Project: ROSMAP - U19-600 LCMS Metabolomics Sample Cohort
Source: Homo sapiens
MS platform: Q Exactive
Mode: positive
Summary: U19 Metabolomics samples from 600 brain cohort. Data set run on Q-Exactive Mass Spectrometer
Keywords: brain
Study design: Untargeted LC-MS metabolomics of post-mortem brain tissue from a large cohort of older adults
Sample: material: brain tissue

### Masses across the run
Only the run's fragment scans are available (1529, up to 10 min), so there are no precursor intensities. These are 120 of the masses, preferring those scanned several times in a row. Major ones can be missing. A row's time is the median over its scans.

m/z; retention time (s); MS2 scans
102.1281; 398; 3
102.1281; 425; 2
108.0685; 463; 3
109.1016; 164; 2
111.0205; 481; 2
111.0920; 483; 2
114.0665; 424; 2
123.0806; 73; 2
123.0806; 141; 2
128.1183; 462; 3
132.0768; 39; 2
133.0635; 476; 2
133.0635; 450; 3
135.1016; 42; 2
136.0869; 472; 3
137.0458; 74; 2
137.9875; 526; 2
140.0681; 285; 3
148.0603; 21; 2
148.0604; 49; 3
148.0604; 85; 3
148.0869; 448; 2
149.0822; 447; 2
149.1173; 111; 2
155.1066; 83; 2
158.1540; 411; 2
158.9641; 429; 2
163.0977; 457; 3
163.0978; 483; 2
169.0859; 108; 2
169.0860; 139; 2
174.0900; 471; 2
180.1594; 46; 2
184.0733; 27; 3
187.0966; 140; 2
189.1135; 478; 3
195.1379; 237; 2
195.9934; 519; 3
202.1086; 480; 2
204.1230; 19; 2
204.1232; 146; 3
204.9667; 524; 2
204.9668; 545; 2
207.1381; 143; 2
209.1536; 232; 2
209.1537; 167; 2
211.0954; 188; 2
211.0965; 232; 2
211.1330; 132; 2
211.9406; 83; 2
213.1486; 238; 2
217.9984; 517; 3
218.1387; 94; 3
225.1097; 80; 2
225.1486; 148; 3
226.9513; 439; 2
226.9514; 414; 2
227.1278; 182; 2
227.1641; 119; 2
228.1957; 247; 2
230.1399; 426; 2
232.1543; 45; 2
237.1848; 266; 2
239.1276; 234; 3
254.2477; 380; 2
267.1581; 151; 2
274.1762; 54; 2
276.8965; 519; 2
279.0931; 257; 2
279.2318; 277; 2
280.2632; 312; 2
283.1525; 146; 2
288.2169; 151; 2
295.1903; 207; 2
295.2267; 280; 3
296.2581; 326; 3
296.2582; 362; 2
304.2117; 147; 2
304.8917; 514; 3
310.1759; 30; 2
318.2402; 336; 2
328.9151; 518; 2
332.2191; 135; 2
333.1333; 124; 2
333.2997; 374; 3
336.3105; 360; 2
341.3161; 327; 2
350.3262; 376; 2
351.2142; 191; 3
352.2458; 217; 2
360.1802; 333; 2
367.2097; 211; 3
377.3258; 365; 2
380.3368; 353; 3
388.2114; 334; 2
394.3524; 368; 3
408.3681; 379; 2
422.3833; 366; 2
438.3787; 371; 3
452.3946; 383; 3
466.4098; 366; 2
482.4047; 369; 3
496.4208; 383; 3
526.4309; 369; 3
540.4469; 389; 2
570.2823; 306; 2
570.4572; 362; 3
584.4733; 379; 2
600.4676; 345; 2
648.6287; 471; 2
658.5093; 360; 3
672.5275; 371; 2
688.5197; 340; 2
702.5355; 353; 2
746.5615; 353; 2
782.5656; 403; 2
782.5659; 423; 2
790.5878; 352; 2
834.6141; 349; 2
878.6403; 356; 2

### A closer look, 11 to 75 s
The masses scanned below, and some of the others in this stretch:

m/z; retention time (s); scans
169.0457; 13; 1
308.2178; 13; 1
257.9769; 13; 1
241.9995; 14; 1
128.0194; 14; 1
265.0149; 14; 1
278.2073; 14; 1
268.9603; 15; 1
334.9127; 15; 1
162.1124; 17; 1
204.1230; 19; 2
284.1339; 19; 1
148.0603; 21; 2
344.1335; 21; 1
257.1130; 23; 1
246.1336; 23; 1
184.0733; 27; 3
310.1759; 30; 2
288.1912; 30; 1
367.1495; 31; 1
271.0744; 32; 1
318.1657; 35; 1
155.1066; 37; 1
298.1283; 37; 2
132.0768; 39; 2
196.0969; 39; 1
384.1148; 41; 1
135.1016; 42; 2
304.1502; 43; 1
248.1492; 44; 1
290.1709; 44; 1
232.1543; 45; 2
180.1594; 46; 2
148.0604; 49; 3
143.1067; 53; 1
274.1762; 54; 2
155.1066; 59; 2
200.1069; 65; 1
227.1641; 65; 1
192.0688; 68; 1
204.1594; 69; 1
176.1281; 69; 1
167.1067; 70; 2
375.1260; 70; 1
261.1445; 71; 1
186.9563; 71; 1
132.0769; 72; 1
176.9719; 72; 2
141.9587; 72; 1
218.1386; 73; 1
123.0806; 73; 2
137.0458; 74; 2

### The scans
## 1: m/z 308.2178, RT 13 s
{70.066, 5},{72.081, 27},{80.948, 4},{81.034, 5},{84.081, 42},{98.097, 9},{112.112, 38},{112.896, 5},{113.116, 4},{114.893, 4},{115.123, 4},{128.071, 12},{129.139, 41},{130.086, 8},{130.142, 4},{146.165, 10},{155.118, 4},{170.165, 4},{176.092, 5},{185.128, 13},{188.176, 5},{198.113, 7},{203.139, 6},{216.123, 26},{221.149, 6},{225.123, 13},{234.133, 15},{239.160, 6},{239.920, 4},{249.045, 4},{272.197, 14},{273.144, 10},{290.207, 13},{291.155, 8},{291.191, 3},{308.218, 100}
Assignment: Ion formula probably C13H30N3O5+. This spectrum alone may not be enough to confirm it.
Annotated peaks:
m/z 308.218 C13H30N3O5+ precursor
m/z 291.191 C13H27N2O5+ loss of NH3
m/z 290.207 C13H28N3O4+ loss of H2O
m/z 272.197 C13H26N3O3+ loss of 2 H2O
m/z 239.160 C9H23N2O5+ loss of C4H7N
m/z 234.133 C10H20NO5+ loss of C3H10N2
m/z 221.149 C9H21N2O4+ loss of C4H9NO
m/z 216.123 C10H18NO4+
m/z 203.139 C9H19N2O3+
m/z 198.113 C10H16NO3+
m/z 188.176 C9H22N3O+
m/z 176.092 C7H14NO4+
m/z 170.165 C9H20N3+
m/z 155.118 C8H15N2O+
m/z 146.165 C7H20N3+
m/z 130.086 C6H12NO2+
m/z 129.139 C7H17N2+
m/z 128.071 C6H10NO2+
m/z 115.123 C6H15N2+
m/z 112.112 C7H14N+
m/z 98.097 C6H12N+
m/z 84.081 C5H10N+
m/z 81.034 C5H5O+
m/z 72.081 C4H10N+
m/z 70.066 C4H8N+

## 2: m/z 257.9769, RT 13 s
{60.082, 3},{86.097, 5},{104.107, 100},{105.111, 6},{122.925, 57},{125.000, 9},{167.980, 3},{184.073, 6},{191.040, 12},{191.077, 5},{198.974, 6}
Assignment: Reads as inorganic or metal-containing ion. A better scan would help confirm this.

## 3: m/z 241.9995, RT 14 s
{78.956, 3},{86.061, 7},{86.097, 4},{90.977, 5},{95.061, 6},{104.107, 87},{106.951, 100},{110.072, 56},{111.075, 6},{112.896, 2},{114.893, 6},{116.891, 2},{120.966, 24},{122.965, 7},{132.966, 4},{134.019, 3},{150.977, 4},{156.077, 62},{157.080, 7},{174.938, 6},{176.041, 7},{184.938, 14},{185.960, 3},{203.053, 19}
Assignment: Reads as inorganic or metal-containing ion. A better scan would help confirm this.

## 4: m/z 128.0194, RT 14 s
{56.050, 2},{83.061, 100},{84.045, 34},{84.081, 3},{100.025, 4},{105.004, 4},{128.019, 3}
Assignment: No confident match or formula.

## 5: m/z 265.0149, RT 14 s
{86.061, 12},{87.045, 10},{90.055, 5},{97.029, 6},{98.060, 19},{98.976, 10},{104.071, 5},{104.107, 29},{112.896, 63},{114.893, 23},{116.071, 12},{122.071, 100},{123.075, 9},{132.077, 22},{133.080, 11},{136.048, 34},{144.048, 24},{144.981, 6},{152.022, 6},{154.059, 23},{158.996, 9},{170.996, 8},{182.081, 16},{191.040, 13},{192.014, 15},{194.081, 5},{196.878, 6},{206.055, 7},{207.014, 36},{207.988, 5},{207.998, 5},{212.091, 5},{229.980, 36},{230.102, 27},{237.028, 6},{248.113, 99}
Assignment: Low-mass fragments fit 98.060 C5H8NO+, 97.029 C5H5O2+, 87.045 C4H7O2+, 86.061 C4H8NO+.

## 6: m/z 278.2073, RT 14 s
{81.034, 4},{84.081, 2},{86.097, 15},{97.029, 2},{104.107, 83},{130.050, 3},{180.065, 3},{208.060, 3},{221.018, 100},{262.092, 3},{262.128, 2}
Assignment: Ion formula probably C12H28N3O4+. Another ion of the same compound would help confirm this. Some main peaks are unassigned, so the spectrum may be mixed.

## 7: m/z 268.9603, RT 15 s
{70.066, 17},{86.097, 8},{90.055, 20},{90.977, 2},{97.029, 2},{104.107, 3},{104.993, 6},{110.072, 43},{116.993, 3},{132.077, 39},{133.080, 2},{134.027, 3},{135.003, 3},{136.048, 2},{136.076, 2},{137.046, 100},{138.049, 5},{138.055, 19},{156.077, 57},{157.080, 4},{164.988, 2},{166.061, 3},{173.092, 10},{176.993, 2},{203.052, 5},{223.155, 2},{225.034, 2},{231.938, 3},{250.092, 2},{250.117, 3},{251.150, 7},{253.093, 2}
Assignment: No annotation.

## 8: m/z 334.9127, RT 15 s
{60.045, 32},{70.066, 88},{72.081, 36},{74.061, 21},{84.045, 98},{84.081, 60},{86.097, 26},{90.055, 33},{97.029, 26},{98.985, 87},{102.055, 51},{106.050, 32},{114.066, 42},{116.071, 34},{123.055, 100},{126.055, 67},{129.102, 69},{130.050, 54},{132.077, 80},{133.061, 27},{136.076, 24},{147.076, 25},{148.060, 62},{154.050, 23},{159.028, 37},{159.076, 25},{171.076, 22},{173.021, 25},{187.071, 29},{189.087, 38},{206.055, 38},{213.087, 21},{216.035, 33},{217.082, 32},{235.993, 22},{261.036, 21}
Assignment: Reads as inorganic or metal-containing ion. A better scan would help confirm this.

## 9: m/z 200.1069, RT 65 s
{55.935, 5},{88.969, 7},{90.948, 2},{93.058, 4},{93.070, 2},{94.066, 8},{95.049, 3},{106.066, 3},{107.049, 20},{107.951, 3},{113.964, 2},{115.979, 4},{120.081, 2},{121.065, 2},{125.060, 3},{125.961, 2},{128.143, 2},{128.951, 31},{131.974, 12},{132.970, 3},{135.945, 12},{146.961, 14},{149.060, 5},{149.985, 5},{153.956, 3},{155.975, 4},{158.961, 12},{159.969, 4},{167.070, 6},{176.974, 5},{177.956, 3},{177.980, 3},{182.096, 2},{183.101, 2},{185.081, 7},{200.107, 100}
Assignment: Reads as inorganic or metal-containing ion.

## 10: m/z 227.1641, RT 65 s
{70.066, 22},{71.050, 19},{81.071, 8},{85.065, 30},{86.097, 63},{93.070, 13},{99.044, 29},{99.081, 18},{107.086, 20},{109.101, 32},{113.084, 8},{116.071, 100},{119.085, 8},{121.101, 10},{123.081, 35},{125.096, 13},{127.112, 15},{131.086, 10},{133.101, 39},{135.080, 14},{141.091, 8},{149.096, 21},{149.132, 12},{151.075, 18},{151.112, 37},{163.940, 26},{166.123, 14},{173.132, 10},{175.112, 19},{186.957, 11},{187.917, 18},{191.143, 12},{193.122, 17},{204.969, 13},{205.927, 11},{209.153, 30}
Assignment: Precursor loses H2O to 209.153, 2 H2O to 191.143. Low-mass fragments fit 166.123 C10H16NO+, 151.112 C10H15O+, 149.132 C11H17+, 141.091 C8H13O2+, 127.112 C8H15O+, 125.096 C8H13O+, 123.081 C8H11O+, 121.101 C9H13+, 109.101 C8H13+, 107.086 C8H11+, 99.081 C6H11O+, 99.044 C5H7O2+, 93.070 C7H9+, 85.065 C5H9O+, 71.050 C4H7O+.

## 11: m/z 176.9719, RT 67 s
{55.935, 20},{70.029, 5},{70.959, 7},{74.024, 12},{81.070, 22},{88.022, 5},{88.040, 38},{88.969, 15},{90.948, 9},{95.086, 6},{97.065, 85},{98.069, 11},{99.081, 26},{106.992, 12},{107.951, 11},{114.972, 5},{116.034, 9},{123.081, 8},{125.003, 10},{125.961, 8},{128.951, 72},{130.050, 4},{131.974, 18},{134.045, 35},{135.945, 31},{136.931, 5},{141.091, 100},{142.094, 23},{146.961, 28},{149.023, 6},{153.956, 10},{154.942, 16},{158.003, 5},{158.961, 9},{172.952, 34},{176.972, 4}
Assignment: Likely iron adduct ion: FeC3H7NO4+.

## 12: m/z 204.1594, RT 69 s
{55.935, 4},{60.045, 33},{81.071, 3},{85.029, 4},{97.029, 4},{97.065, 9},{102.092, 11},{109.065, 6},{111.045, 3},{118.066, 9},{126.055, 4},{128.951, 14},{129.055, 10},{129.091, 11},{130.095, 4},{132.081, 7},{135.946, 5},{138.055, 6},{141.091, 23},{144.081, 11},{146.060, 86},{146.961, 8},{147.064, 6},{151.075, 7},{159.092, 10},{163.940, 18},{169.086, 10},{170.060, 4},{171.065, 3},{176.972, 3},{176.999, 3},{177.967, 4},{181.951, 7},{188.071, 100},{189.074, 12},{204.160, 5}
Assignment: Ion formula probably C10H22NO3+. A better scan would help confirm this. Some main peaks are unassigned, so the spectrum may be mixed.

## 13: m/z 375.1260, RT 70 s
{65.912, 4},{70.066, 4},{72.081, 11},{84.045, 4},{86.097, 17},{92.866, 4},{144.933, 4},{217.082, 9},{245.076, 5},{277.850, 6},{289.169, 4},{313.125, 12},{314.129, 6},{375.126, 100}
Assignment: Low-mass fragments fit 86.097 C5H12N+, 84.045 C4H6NO+, 70.066 C4H8N+.

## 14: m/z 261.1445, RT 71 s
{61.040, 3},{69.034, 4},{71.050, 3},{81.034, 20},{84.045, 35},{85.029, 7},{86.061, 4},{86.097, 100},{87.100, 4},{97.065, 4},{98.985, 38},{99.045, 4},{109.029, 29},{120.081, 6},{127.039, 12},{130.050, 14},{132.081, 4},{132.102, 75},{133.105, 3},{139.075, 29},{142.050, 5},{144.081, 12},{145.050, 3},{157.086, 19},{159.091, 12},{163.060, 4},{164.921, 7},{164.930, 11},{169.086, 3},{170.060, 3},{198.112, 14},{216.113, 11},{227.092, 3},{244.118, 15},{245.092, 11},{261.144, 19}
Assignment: Tentatively gamma-Glutamylleucine, CC(C)CC(NC(=O)CCC(N)C(=O)O)C(=O)O or a related isomer (C11H20N2O5, [M+H]+).
Annotated peaks:
m/z 261.144 C11H21N2O5+ precursor
m/z 244.118 C11H18NO5+ loss of NH3
m/z 198.112 C10H16NO3+ loss of CH5NO2
m/z 163.060 C6H11O5+ loss of C5H10N2
m/z 159.091 C10H11N2+
m/z 157.086 C8H13O3+
m/z 144.081 C10H10N+
m/z 142.050 C6H8NO3+
m/z 139.075 C8H11O2+
m/z 132.102 C6H14NO2+
m/z 132.081 C9H10N+
m/z 130.050 C5H8NO3+
m/z 127.039 C6H7O3+
m/z 120.081 C8H10N+
m/z 109.029 C6H5O2+
m/z 99.045 C5H7O2+
m/z 97.065 C6H9O+
m/z 86.097 C5H12N+
m/z 85.029 C4H5O2+
m/z 84.045 C4H6NO+
m/z 81.034 C5H5O+
m/z 69.034 C4H5O+

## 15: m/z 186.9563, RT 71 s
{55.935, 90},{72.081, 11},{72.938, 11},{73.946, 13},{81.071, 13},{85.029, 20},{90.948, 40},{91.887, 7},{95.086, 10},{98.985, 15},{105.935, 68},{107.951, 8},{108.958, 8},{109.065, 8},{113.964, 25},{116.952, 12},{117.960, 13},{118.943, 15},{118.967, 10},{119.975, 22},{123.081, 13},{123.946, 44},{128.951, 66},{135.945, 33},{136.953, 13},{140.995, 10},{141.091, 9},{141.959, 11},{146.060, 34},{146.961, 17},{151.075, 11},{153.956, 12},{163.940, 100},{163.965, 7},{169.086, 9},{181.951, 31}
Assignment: Reads as inorganic or metal-containing ion.

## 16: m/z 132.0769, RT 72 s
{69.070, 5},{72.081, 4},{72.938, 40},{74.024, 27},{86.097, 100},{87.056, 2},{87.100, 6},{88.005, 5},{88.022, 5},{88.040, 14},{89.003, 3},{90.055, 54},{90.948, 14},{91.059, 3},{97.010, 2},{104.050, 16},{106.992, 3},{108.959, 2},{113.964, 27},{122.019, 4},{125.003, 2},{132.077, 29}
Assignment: Composition C4H10N3O2+; not identified further.

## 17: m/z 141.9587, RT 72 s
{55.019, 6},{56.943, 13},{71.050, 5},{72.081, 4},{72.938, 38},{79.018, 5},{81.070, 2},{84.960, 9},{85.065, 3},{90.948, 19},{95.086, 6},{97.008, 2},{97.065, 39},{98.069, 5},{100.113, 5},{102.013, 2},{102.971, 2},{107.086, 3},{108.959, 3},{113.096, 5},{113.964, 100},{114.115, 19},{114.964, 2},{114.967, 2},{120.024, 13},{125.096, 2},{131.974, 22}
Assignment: Likely iron adduct ion: FeC3H4NO2+.

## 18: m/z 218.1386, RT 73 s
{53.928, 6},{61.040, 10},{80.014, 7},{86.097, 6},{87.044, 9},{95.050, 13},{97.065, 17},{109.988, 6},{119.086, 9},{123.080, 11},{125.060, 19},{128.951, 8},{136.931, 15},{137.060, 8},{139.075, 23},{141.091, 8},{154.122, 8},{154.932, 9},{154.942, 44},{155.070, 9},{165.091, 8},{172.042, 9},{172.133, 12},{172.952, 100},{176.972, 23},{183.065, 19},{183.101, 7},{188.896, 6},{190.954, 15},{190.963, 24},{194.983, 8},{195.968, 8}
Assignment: Likely formula C10H16O4 ([M+NH4]+, ion C10H20NO4+). Some main peaks are unassigned, so the spectrum may be mixed.

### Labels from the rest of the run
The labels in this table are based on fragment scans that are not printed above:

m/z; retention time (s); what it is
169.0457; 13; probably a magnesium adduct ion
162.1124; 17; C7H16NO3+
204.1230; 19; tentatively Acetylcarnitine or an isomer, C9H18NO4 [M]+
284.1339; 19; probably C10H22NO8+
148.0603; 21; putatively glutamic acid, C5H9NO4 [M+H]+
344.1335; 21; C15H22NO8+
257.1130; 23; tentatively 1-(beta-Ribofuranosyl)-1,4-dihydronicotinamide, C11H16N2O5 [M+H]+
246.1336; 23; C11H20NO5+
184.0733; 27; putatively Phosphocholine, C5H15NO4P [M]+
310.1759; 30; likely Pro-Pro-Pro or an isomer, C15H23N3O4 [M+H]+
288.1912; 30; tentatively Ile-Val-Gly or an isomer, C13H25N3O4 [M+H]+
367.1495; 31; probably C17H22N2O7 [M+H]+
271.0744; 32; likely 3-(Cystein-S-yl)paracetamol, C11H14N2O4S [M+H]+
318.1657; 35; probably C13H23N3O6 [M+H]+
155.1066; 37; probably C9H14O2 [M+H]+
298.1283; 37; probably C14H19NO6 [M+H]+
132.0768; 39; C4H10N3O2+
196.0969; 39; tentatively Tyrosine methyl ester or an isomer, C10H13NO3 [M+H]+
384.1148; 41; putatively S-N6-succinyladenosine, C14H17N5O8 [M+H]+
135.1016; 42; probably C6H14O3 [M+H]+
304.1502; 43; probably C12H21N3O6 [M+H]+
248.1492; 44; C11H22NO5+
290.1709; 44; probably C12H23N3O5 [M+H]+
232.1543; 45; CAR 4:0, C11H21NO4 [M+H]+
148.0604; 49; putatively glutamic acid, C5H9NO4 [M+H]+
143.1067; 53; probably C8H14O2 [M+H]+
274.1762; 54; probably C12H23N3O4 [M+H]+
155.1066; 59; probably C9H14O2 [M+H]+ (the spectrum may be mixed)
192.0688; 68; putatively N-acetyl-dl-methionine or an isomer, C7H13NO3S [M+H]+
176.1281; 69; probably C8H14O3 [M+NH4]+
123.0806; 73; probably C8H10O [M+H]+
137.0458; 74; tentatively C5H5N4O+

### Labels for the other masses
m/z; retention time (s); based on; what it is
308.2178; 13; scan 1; tentatively C13H30N3O5+
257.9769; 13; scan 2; probably an inorganic or metal-containing ion
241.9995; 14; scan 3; probably an inorganic or metal-containing ion
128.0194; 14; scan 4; unassigned
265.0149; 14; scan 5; unassigned
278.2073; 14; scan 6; tentatively C12H28N3O4+ (the spectrum may be mixed)
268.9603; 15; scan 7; unassigned
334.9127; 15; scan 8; probably an inorganic or metal-containing ion
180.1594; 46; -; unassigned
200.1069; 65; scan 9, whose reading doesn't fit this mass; unassigned
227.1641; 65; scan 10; unassigned
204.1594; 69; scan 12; tentatively C10H22NO3+ (the spectrum may be mixed)
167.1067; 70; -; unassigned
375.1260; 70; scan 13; unassigned
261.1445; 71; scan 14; tentatively gamma-Glutamylleucine or an isomer, C11H20N2O5 [M+H]+
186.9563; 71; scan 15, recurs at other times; probably an inorganic or metal-containing ion (perhaps background, or a peak's tail)
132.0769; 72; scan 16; probably C4H10N3O2+
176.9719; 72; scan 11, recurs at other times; probably an iron adduct ion (perhaps background, or a peak's tail)
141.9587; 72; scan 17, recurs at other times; probably an iron adduct ion (perhaps background, or a peak's tail)
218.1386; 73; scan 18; probably C10H16O4 [M+NH4]+ (the spectrum may be mixed)